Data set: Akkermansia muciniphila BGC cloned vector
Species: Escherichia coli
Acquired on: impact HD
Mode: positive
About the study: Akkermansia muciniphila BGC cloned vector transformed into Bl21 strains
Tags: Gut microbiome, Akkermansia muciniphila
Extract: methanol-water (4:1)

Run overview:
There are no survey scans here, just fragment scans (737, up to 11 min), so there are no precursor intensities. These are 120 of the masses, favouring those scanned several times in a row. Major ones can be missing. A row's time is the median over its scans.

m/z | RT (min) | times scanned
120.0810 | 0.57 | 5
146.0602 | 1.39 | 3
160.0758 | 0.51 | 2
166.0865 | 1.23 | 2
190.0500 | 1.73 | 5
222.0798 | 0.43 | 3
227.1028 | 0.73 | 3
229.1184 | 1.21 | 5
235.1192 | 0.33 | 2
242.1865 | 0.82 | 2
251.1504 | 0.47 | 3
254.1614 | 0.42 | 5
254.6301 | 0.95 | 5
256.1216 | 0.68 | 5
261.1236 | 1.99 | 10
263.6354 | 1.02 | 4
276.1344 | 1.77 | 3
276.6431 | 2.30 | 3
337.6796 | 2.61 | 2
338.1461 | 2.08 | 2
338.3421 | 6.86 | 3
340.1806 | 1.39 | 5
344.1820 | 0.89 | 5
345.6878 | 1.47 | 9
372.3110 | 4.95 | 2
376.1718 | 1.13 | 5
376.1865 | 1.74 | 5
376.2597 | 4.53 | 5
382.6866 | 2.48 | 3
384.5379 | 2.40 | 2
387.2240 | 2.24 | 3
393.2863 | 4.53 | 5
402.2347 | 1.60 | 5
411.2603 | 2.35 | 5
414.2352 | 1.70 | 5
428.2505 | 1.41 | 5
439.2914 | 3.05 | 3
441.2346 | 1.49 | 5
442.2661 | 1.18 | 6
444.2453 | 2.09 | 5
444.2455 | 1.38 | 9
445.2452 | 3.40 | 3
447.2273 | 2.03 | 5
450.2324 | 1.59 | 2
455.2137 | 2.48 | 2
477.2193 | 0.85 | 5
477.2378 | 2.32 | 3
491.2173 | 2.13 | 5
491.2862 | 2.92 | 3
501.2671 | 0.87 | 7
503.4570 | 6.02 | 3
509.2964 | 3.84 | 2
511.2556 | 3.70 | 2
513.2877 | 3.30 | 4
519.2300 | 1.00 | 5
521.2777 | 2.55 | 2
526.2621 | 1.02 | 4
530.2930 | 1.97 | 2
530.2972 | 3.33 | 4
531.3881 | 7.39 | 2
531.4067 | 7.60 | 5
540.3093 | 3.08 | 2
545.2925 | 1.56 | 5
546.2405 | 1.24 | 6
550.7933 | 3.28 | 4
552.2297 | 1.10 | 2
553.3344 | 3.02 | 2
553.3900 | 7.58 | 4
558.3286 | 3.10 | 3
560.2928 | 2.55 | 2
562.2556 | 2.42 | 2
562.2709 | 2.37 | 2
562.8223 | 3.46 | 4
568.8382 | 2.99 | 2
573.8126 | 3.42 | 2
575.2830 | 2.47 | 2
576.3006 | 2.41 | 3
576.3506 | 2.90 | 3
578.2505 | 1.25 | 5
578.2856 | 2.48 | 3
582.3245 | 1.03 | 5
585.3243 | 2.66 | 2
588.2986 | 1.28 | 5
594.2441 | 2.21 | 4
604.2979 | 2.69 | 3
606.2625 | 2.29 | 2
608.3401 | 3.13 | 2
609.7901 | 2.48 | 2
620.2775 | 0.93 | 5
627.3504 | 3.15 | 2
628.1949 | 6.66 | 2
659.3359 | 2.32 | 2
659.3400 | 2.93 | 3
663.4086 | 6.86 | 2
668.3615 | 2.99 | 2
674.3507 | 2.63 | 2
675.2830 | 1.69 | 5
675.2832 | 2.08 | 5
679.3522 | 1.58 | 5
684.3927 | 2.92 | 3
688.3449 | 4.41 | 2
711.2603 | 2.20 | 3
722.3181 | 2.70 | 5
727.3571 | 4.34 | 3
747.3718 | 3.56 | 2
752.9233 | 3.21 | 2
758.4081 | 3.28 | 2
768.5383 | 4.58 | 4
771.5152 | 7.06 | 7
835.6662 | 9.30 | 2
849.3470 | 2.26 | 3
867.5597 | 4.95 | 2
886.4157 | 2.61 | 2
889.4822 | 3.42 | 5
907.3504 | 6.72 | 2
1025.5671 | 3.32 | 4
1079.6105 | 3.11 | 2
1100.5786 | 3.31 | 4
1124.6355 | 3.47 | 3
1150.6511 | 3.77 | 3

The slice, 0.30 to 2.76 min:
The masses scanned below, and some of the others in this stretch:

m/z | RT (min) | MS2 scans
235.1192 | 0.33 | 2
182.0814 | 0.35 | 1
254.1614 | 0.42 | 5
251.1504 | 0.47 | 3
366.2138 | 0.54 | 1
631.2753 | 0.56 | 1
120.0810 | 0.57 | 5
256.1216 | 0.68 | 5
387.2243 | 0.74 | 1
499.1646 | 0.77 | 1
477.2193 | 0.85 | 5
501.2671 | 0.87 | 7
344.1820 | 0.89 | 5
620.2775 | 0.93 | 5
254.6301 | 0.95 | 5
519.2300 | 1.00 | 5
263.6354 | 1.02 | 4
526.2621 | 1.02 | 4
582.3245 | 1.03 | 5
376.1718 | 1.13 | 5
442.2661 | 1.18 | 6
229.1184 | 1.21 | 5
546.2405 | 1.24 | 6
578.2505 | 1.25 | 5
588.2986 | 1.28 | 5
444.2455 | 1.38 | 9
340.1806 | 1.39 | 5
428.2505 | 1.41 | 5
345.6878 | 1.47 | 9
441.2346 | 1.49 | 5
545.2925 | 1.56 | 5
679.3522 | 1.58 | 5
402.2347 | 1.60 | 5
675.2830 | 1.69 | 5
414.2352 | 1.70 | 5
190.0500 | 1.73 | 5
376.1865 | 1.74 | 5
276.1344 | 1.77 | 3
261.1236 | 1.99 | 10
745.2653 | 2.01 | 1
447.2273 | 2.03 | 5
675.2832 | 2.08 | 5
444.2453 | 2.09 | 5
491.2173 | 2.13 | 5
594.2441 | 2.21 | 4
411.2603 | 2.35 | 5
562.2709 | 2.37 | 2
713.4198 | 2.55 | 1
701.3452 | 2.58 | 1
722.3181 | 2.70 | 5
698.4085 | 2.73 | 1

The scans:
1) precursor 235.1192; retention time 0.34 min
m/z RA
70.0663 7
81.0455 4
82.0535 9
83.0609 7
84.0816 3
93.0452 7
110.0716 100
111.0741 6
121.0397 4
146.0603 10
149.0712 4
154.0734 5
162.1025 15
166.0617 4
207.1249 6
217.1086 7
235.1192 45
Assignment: [M+H]+, C11H14N4O2, O=C1NC(Cc2cnc[nH]2)C(=O)N2CCCC12, Cyclo(his-pro) [level 2] Isomers are not excluded.
Peak formulas, by exact mass: m/z 235.1192 C11H15N4O2+ (precursor); m/z 217.1086 C11H13N4O+; m/z 207.1249 C10H15N4O+; m/z 166.0617 C7H8N3O2+; m/z 162.1025 C9H12N3+; m/z 149.0712 C8H9N2O+; m/z 121.0397 C6H5N2O+; m/z 110.0716 C5H8N3+; m/z 93.0452 C5H5N2+; m/z 83.0609 C4H7N2+; m/z 81.0455 C4H5N2+

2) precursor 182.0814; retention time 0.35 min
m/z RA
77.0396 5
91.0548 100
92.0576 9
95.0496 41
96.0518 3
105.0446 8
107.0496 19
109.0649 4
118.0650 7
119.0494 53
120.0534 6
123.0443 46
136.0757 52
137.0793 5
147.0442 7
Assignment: Level 2: Tyrosine | C9H11NO3 | [M+H]+ | NC(Cc1ccc(O)cc1)C(=O)O.
Peak formulas, by exact mass: m/z 147.0442 C9H7O2+; m/z 136.0757 C8H10NO+ tyrosine immonium; m/z 123.0443 C7H7O2+; m/z 119.0494 C8H7O+; m/z 118.0650 C8H8N+; m/z 109.0649 C7H9O+; m/z 107.0496 C7H7O+ hydroxybenzyl; m/z 95.0496 C6H7O+; m/z 91.0548 C7H7+ benzyl/tropylium; m/z 77.0396 C6H5+ phenyl

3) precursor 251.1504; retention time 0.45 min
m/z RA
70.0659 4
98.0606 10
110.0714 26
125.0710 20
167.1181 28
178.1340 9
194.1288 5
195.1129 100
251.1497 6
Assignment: The ion is C12H19N4O2+.
Peak formulas, by exact mass: m/z 251.1497 C12H19N4O2+ (precursor); m/z 195.1129 C10H15N2O2+; m/z 194.1288 C10H16N3O+; m/z 178.1340 C10H16N3+; m/z 167.1181 C9H15N2O+; m/z 125.0710 C6H9N2O+; m/z 110.0714 C5H8N3+; m/z 98.0606 C5H8NO+

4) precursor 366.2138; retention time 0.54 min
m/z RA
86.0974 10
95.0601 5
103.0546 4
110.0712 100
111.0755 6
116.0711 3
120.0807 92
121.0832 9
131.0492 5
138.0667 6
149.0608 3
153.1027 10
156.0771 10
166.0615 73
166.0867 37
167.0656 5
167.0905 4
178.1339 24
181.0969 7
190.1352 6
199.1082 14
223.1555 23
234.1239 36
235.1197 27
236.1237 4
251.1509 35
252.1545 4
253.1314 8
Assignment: Ion C17H28N5O4+, likely [M+H]+ of C17H27N5O4; structure open.
Peak formulas, by exact mass: m/z 251.1509 C12H19N4O2+; m/z 235.1197 C11H15N4O2+; m/z 234.1239 C12H16N3O2+; m/z 223.1555 C11H19N4O+; m/z 199.1082 C9H15N2O3+; m/z 181.0969 C9H13N2O2+; m/z 178.1339 C10H16N3+; m/z 166.0867 C9H12NO2+; m/z 166.0615 C7H8N3O2+; m/z 156.0771 C6H10N3O2+; m/z 153.1027 C8H13N2O+; m/z 138.0667 C6H8N3O+; m/z 131.0492 C9H7O+; m/z 120.0807 C8H10N+; m/z 110.0712 C5H8N3+; m/z 95.0601 C5H7N2+; m/z 86.0974 C5H12N+
Chance of each structure for C17H27N5O4 [M+H]+: CC(C)CC(N)C(=O)NC(Cc1cnc[nH]1)C(=O)N1CCCC1C(=O)O, p=0.47; CCC(C)C(N)C(=O)NC(Cc1cnc[nH]1)C(=O)N1CCCC1C(=O)O, p=0.11; something else, p=0.42

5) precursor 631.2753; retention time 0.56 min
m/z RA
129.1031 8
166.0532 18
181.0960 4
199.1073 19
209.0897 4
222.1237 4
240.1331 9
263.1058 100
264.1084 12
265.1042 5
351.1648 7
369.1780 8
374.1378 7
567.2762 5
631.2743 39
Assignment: Ion C26H43N6O10S+, likely [M+H]+ of C26H42N6O10S; structure open.
Peak formulas, by exact mass: m/z 631.2743 C26H43N6O10S+ (precursor); m/z 567.2762 C25H39N6O9+; m/z 369.1780 C16H25N4O6+; m/z 351.1648 C15H27O9+; m/z 199.1073 C9H15N2O3+; m/z 166.0532 C5H12NO3S+; m/z 129.1031 C6H13N2O+
Chance of each structure for C26H42N6O10S [M+H]+: CS(=O)CCC(NC(=O)C1CCCN1C(=O)C(CCC(=O)O)NC(=O)C(CCCCN)NC(=O)C1CCC(=O)N1)C(=O)O (in silico), p=0.23; something else, p=0.77

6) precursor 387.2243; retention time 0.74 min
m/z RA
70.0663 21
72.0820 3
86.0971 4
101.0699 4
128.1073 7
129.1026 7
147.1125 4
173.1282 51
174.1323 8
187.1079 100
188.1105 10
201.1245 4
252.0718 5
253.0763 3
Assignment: Ion C17H31N4O6+, likely [M+H]+ of C17H30N4O6; structure open.
Peak formulas, by exact mass: m/z 187.1079 C8H15N2O3+; m/z 173.1282 C8H17N2O2+; m/z 147.1125 C6H15N2O2+; m/z 129.1026 C6H13N2O+; m/z 128.1073 C7H14NO+; m/z 86.0971 C5H12N+
Chance of each structure for C17H30N4O6 [M+H]+: CC(NC(=O)C1CCCN1C(=O)C(NC(=O)C(N)C(C)O)C(C)C)C(=O)O (in silico), p=0.08; CC(C)C(NC(=O)C(N)C(C)O)C(=O)N1CCCC1C(=O)N(C)CC(=O)O, p=0.03; CC(C)CC(NC(=O)C(N)CO)C(=O)N1CCCC1C(=O)NC(C)C(=O)O (in silico), p=0.03; something else, p=0.86

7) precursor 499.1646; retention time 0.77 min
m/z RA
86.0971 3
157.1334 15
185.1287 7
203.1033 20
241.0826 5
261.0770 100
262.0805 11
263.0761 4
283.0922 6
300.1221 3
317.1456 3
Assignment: [2M+Na]+ of C9H18O5S, probably IPTG, CC(C)SC1OC(CO)C(O)C(O)C1O. Another ion of the same compound would help confirm this.

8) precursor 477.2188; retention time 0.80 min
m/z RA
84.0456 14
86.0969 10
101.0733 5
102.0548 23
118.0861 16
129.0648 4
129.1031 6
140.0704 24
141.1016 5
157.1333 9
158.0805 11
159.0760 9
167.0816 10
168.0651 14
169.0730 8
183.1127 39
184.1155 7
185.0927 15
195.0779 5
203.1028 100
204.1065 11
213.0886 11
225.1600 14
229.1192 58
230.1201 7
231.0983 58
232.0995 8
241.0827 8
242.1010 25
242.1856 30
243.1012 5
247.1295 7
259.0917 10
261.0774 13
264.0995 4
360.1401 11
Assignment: Ion C19H33N4O10+, likely [M+H]+ of C19H32N4O10; structure open.
Peak formulas, by exact mass: m/z 360.1401 C14H22N3O8+; m/z 261.0774 C15H9N4O+; m/z 247.1295 C10H19N2O5+; m/z 243.1012 C15H15O3+; m/z 242.1010 C9H14N4O4+•; m/z 241.0827 C10H13N2O5+; m/z 231.0983 C9H15N2O5+; m/z 229.1192 C10H17N2O4+; m/z 225.1600 C12H21N2O2+; m/z 203.1028 C8H15N2O4+; m/z 185.0927 C8H13N2O3+; m/z 183.1127 C9H15N2O2+; m/z 169.0730 C6H9N4O2+; m/z 168.0651 C8H10NO3+; m/z 167.0816 C8H11N2O2+; m/z 159.0760 C6H11N2O3+; m/z 157.1333 C8H17N2O+; m/z 141.1016 C7H13N2O+; m/z 140.0704 C7H10NO2+; m/z 129.1031 C6H13N2O+; m/z 118.0861 C5H12NO2+; m/z 102.0548 C4H8NO2+; m/z 86.0969 C5H12N+
Chance of each structure for C19H32N4O10 [M+H]+: CC(C)C(NC(=O)C(CCC(=O)O)NC(=O)C(CCC(=O)O)NC(=O)C(N)C(C)O)C(=O)O (in silico), p=0.14; something else, p=0.86

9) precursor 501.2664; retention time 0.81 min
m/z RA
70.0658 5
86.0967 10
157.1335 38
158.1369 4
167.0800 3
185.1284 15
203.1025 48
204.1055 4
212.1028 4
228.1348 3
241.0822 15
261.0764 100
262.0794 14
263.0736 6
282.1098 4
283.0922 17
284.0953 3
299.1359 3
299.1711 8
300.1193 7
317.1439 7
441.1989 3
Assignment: Ion C21H37N6O8+, likely [M+H]+ of C21H36N6O8; structure open.
Peak formulas, by exact mass: m/z 300.1193 C12H18N3O6+; m/z 283.0922 C12H15N2O6+; m/z 263.0736 C6H11N6O6+; m/z 261.0764 C14H13O5+; m/z 241.0822 C10H13N2O5+; m/z 212.1028 C9H14N3O3+; m/z 203.1025 C8H15N2O4+; m/z 185.1284 C9H17N2O2+; m/z 157.1335 C8H17N2O+; m/z 86.0967 C5H12N+; m/z 70.0658 C4H8N+

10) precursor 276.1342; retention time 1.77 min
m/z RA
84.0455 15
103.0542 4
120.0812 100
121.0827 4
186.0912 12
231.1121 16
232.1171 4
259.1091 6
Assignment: The ion is C14H18N3O3+. Class: Carboxylic acids and derivatives.
Peak formulas, by exact mass: m/z 259.1091 C14H15N2O3+; m/z 186.0912 C12H12NO+; m/z 120.0812 C8H10N+; m/z 103.0542 C8H7+

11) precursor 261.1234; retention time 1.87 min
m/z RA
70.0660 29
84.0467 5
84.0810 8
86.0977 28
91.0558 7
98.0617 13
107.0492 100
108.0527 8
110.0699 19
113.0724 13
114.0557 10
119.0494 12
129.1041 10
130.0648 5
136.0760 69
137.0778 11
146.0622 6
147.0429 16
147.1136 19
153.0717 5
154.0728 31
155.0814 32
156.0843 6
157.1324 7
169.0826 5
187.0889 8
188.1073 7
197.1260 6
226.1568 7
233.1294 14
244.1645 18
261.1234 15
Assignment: [M+H]+ of C14H16N2O3: cyclo(tyrosyl-prolyl), O=C1NC(Cc2ccc(O)cc2)C(=O)N2CCCC12, or an isomer much like it.
Peak formulas, by exact mass: m/z 261.1234 C14H17N2O3+ (precursor); m/z 233.1294 C13H17N2O2+; m/z 188.1073 C12H14NO+; m/z 155.0814 C7H11N2O2+; m/z 136.0760 C8H10NO+; m/z 130.0648 C9H8N+; m/z 119.0494 C8H7O+; m/z 114.0557 C5H8NO2+; m/z 107.0492 C7H7O+; m/z 84.0810 C5H10N+; m/z 70.0660 C4H8N+

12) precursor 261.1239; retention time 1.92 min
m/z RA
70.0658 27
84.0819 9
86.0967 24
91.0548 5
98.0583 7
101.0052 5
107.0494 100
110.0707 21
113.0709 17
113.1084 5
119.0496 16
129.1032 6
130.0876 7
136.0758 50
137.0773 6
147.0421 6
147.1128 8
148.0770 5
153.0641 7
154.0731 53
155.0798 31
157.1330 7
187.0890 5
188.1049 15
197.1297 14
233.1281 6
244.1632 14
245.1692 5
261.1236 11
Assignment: [M+H]+ of C14H16N2O3: cyclo(tyrosyl-prolyl), O=C1NC(Cc2ccc(O)cc2)C(=O)N2CCCC12, or an isomer much like it.
Peak formulas, by exact mass: m/z 261.1236 C14H17N2O3+ (precursor); m/z 233.1281 C13H17N2O2+; m/z 154.0731 C7H10N2O2+•; m/z 136.0758 C8H10NO+; m/z 129.1032 C6H13N2O+; m/z 119.0496 C8H7O+; m/z 113.1084 C6H13N2+; m/z 113.0709 C5H9N2O+; m/z 107.0494 C7H7O+; m/z 91.0548 C7H7+; m/z 86.0967 C5H12N+; m/z 70.0658 C4H8N+

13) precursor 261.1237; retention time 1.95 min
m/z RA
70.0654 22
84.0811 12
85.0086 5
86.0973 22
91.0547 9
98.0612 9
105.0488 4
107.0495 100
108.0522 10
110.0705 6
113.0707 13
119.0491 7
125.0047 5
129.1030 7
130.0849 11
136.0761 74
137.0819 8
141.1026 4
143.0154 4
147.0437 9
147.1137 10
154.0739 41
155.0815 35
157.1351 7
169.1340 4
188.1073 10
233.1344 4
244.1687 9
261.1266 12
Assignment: Level 3: C14H16N2O3 | [M+H]+ | cyclo(tyrosyl-prolyl) or isomer | O=C1C(Cc2ccc(O)cc2)N=C(O)C2CCCN12.
Peak formulas, by exact mass: m/z 261.1266 C14H17N2O3+ (precursor); m/z 188.1073 C12H14NO+; m/z 155.0815 C7H11N2O2+; m/z 154.0739 C7H10N2O2+•; m/z 147.0437 C9H7O2+; m/z 136.0761 C8H10NO+; m/z 119.0491 C8H7O+; m/z 113.0707 C5H9N2O+; m/z 107.0495 C7H7O+; m/z 98.0612 C5H8NO+; m/z 91.0547 C7H7+; m/z 70.0654 C4H8N+

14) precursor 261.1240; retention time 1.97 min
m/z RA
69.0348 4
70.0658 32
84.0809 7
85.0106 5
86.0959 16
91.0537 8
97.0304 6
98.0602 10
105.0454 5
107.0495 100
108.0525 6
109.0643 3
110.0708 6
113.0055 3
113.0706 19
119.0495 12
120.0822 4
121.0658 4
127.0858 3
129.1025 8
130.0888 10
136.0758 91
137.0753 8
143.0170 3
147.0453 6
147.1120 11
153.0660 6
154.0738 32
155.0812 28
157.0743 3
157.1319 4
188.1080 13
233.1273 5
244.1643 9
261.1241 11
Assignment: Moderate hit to cyclo(tyrosyl-prolyl), O=C1C(Cc2ccc(O)cc2)N=C(O)C2CCCN12; C14H16N2O3 as [M+H]+. The formula is firmer than the structure.
Peak formulas, by exact mass: m/z 261.1241 C14H17N2O3+ (precursor); m/z 188.1080 C12H14NO+; m/z 155.0812 C7H11N2O2+; m/z 154.0738 C7H10N2O2+•; m/z 153.0660 C7H9N2O2+; m/z 136.0758 C8H10NO+; m/z 119.0495 C8H7O+; m/z 113.0706 C5H9N2O+; m/z 107.0495 C7H7O+; m/z 105.0454 C6H5N2+; m/z 98.0602 C5H8NO+; m/z 91.0537 C7H7+; m/z 70.0658 C4H8N+

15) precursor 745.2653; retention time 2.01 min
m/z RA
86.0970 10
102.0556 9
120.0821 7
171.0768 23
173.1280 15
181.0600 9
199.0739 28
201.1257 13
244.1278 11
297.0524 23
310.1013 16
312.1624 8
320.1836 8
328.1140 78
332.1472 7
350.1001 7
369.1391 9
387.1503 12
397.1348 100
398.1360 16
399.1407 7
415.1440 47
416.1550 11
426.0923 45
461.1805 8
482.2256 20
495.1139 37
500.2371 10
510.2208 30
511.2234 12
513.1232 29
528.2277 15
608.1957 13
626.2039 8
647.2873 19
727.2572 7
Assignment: Losses from the precursor: H3PO4 to 647.2873. Fragments with one fitting formula: 171.0768 C7H11N2O3+, 102.0556 C4H8NO2+, 86.0970 C5H12N+.

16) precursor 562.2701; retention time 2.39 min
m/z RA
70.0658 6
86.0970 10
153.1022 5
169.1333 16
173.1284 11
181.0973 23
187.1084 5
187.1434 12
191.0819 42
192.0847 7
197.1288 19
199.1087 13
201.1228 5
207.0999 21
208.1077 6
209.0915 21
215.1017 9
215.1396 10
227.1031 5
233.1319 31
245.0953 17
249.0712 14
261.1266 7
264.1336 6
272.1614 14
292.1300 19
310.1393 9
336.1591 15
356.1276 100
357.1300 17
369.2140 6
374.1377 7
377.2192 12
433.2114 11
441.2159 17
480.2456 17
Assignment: Ion C23H40N5O11+, likely [M+H]+ of C23H39N5O11; structure open. A better scan would help confirm this.
Peak formulas, by exact mass: m/z 377.2192 C19H29N4O4+; m/z 336.1591 C21H22NO3+; m/z 310.1393 C14H20N3O5+; m/z 292.1300 C14H18N3O4+; m/z 272.1614 C12H22N3O4+; m/z 245.0953 C16H11N3+•; m/z 227.1031 C10H15N2O4+; m/z 215.1396 C10H19N2O3+; m/z 209.0915 C10H13N2O3+; m/z 208.1077 C10H14N3O2+; m/z 207.0999 C10H13N3O2+•; m/z 201.1228 C9H17N2O3+; m/z 199.1087 C9H15N2O3+; m/z 197.1288 C10H17N2O2+; m/z 191.0819 C10H11N2O2+; m/z 187.1084 C8H15N2O3+; m/z 181.0973 C9H13N2O2+; m/z 173.1284 C8H17N2O2+; m/z 169.1333 C9H17N2O+; m/z 153.1022 C8H13N2O+; m/z 86.0970 C5H12N+; m/z 70.0658 C4H8N+

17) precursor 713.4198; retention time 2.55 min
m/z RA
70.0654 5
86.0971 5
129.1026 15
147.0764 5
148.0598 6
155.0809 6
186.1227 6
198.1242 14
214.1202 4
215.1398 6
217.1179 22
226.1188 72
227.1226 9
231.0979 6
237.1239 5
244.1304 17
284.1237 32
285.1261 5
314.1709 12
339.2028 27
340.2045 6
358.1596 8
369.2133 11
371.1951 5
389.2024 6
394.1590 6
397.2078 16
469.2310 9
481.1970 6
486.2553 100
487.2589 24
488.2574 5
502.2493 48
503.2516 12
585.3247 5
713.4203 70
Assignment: Ion C32H57N8O10+, likely [M+H]+ of C32H56N8O10; structure open.
Peak formulas, by exact mass: m/z 713.4203 C32H57N8O10+ (precursor); m/z 585.3247 C26H45N6O9+; m/z 502.2493 C19H34N8O8+•; m/z 469.2310 C21H33N4O8+; m/z 371.1951 C17H23N8O2+; m/z 358.1596 C27H20N+; m/z 314.1709 C14H24N3O5+; m/z 284.1237 C12H18N3O5+; m/z 237.1239 C12H17N2O3+; m/z 231.0979 C9H15N2O5+; m/z 226.1188 C10H16N3O3+; m/z 217.1179 C9H17N2O4+; m/z 215.1398 C10H19N2O3+; m/z 198.1242 C9H16N3O2+; m/z 155.0809 C7H11N2O2+; m/z 147.0764 C5H11N2O3+; m/z 129.1026 C6H13N2O+; m/z 86.0971 C5H12N+; m/z 70.0654 C4H8N+
Chance of each structure for C32H56N8O10 [M+H]+: CC(C)CC(NC(=O)C(CCC(N)=O)NC(=O)C1CCCN1C(=O)C(NC(=O)C(N)CCCCN)C(C)C)C(=O)NC(CCC(=O)O)C(=O)O (in silico), p=0.08; CCC(C)C(NC(=O)C(CCC(N)=O)NC(=O)C1CCCN1C(=O)C(NC(=O)C(N)CCCCN)C(C)C)C(=O)NC(CCC(=O)O)C(=O)O (in silico), p=0.03; something else, p=0.89

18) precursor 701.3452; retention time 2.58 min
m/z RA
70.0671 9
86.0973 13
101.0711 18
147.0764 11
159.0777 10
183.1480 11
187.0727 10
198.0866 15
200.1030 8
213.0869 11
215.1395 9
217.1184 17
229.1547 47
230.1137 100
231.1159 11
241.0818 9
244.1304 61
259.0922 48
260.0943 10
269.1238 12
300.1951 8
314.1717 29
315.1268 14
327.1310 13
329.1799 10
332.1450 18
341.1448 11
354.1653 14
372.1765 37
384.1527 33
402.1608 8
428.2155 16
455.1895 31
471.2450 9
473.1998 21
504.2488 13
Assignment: Fragments with one fitting formula: 147.0764 C5H11N2O3+, 101.0711 C4H9N2O+.

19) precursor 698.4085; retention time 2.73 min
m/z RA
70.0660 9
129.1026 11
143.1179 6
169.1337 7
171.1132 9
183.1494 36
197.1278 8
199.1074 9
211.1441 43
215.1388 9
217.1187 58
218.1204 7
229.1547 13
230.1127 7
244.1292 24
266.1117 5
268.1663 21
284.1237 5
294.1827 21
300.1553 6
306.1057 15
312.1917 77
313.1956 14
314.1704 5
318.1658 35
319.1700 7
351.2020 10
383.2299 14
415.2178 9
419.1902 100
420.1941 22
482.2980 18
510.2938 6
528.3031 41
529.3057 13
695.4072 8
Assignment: Ion C32H56N7O10+, likely [M+H]+ of C32H55N7O10; structure open. A better scan would help confirm this.
Peak formulas, by exact mass: m/z 528.3031 C24H42N5O8+; m/z 510.2938 C24H40N5O7+; m/z 419.1902 C15H27N6O8+; m/z 383.2299 C18H31N4O5+; m/z 318.1658 C13H24N3O6+; m/z 312.1917 C15H26N3O4+; m/z 306.1057 C9H16N5O7+; m/z 300.1553 C13H22N3O5+; m/z 284.1237 C12H18N3O5+; m/z 268.1663 C13H22N3O3+; m/z 244.1292 C10H18N3O4+; m/z 229.1547 C11H21N2O3+; m/z 217.1187 C9H17N2O4+; m/z 215.1388 C10H19N2O3+; m/z 211.1441 C11H19N2O2+; m/z 199.1074 C9H15N2O3+; m/z 183.1494 C10H19N2O+; m/z 171.1132 C8H15N2O2+; m/z 169.1337 C9H17N2O+; m/z 143.1179 C7H15N2O+; m/z 129.1026 C6H13N2O+; m/z 70.0660 C4H8N+

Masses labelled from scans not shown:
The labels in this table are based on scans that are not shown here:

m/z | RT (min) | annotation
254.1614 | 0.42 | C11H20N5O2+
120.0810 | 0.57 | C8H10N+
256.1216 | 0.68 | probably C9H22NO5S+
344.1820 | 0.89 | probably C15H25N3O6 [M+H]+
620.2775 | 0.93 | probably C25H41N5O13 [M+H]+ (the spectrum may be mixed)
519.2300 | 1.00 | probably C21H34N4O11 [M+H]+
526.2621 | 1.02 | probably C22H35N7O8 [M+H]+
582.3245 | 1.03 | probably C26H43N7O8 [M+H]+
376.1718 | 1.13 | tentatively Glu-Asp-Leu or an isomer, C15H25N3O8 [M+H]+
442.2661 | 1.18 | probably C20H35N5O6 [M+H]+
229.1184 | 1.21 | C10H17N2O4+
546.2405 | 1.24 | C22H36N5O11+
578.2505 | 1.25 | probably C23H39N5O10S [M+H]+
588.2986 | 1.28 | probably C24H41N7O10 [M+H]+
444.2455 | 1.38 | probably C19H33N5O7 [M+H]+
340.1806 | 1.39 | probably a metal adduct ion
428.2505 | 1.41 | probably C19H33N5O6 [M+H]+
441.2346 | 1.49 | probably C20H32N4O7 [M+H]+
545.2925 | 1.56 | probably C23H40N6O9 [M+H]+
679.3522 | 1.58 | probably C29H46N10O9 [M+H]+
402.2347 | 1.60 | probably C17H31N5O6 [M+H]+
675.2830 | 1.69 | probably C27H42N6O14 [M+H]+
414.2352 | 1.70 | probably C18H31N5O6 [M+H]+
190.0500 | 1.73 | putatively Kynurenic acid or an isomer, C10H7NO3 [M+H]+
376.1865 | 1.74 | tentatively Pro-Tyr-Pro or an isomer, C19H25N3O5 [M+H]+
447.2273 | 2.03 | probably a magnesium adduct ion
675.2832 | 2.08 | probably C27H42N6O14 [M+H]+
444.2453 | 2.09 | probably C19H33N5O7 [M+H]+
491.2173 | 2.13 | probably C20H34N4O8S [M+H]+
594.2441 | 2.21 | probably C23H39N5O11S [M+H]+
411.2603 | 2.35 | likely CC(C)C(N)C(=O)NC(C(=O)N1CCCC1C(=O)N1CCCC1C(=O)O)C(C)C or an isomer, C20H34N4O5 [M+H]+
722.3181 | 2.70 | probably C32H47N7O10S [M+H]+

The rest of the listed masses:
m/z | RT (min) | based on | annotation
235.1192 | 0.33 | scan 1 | putatively Cyclo(his-pro), C11H14N4O2 [M+H]+
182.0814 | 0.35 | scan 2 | putatively Tyrosine, C9H11NO3 [M+H]+
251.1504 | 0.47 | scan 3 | C12H19N4O2+
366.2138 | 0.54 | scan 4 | probably C17H27N5O4 [M+H]+
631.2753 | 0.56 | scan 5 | probably C26H42N6O10S [M+H]+
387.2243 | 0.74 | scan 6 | probably C17H30N4O6 [M+H]+
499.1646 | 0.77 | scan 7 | likely IPTG, C9H18O5S [2M+Na]+, usually a lab contaminant
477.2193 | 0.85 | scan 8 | probably C19H32N4O10 [M+H]+
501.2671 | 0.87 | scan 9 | probably C21H36N6O8 [M+H]+
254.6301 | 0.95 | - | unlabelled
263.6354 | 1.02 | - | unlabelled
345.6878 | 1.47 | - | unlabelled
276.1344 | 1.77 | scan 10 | C14H18N3O3+
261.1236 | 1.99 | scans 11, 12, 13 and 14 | cyclo(tyrosyl-prolyl) or an isomer, C14H16N2O3 [M+H]+
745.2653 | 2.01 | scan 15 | unlabelled
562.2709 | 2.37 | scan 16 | probably C23H39N5O11 [M+H]+
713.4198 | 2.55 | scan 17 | probably C32H56N8O10 [M+H]+
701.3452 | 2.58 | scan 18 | unlabelled
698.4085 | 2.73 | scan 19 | probably C32H55N7O10 [M+H]+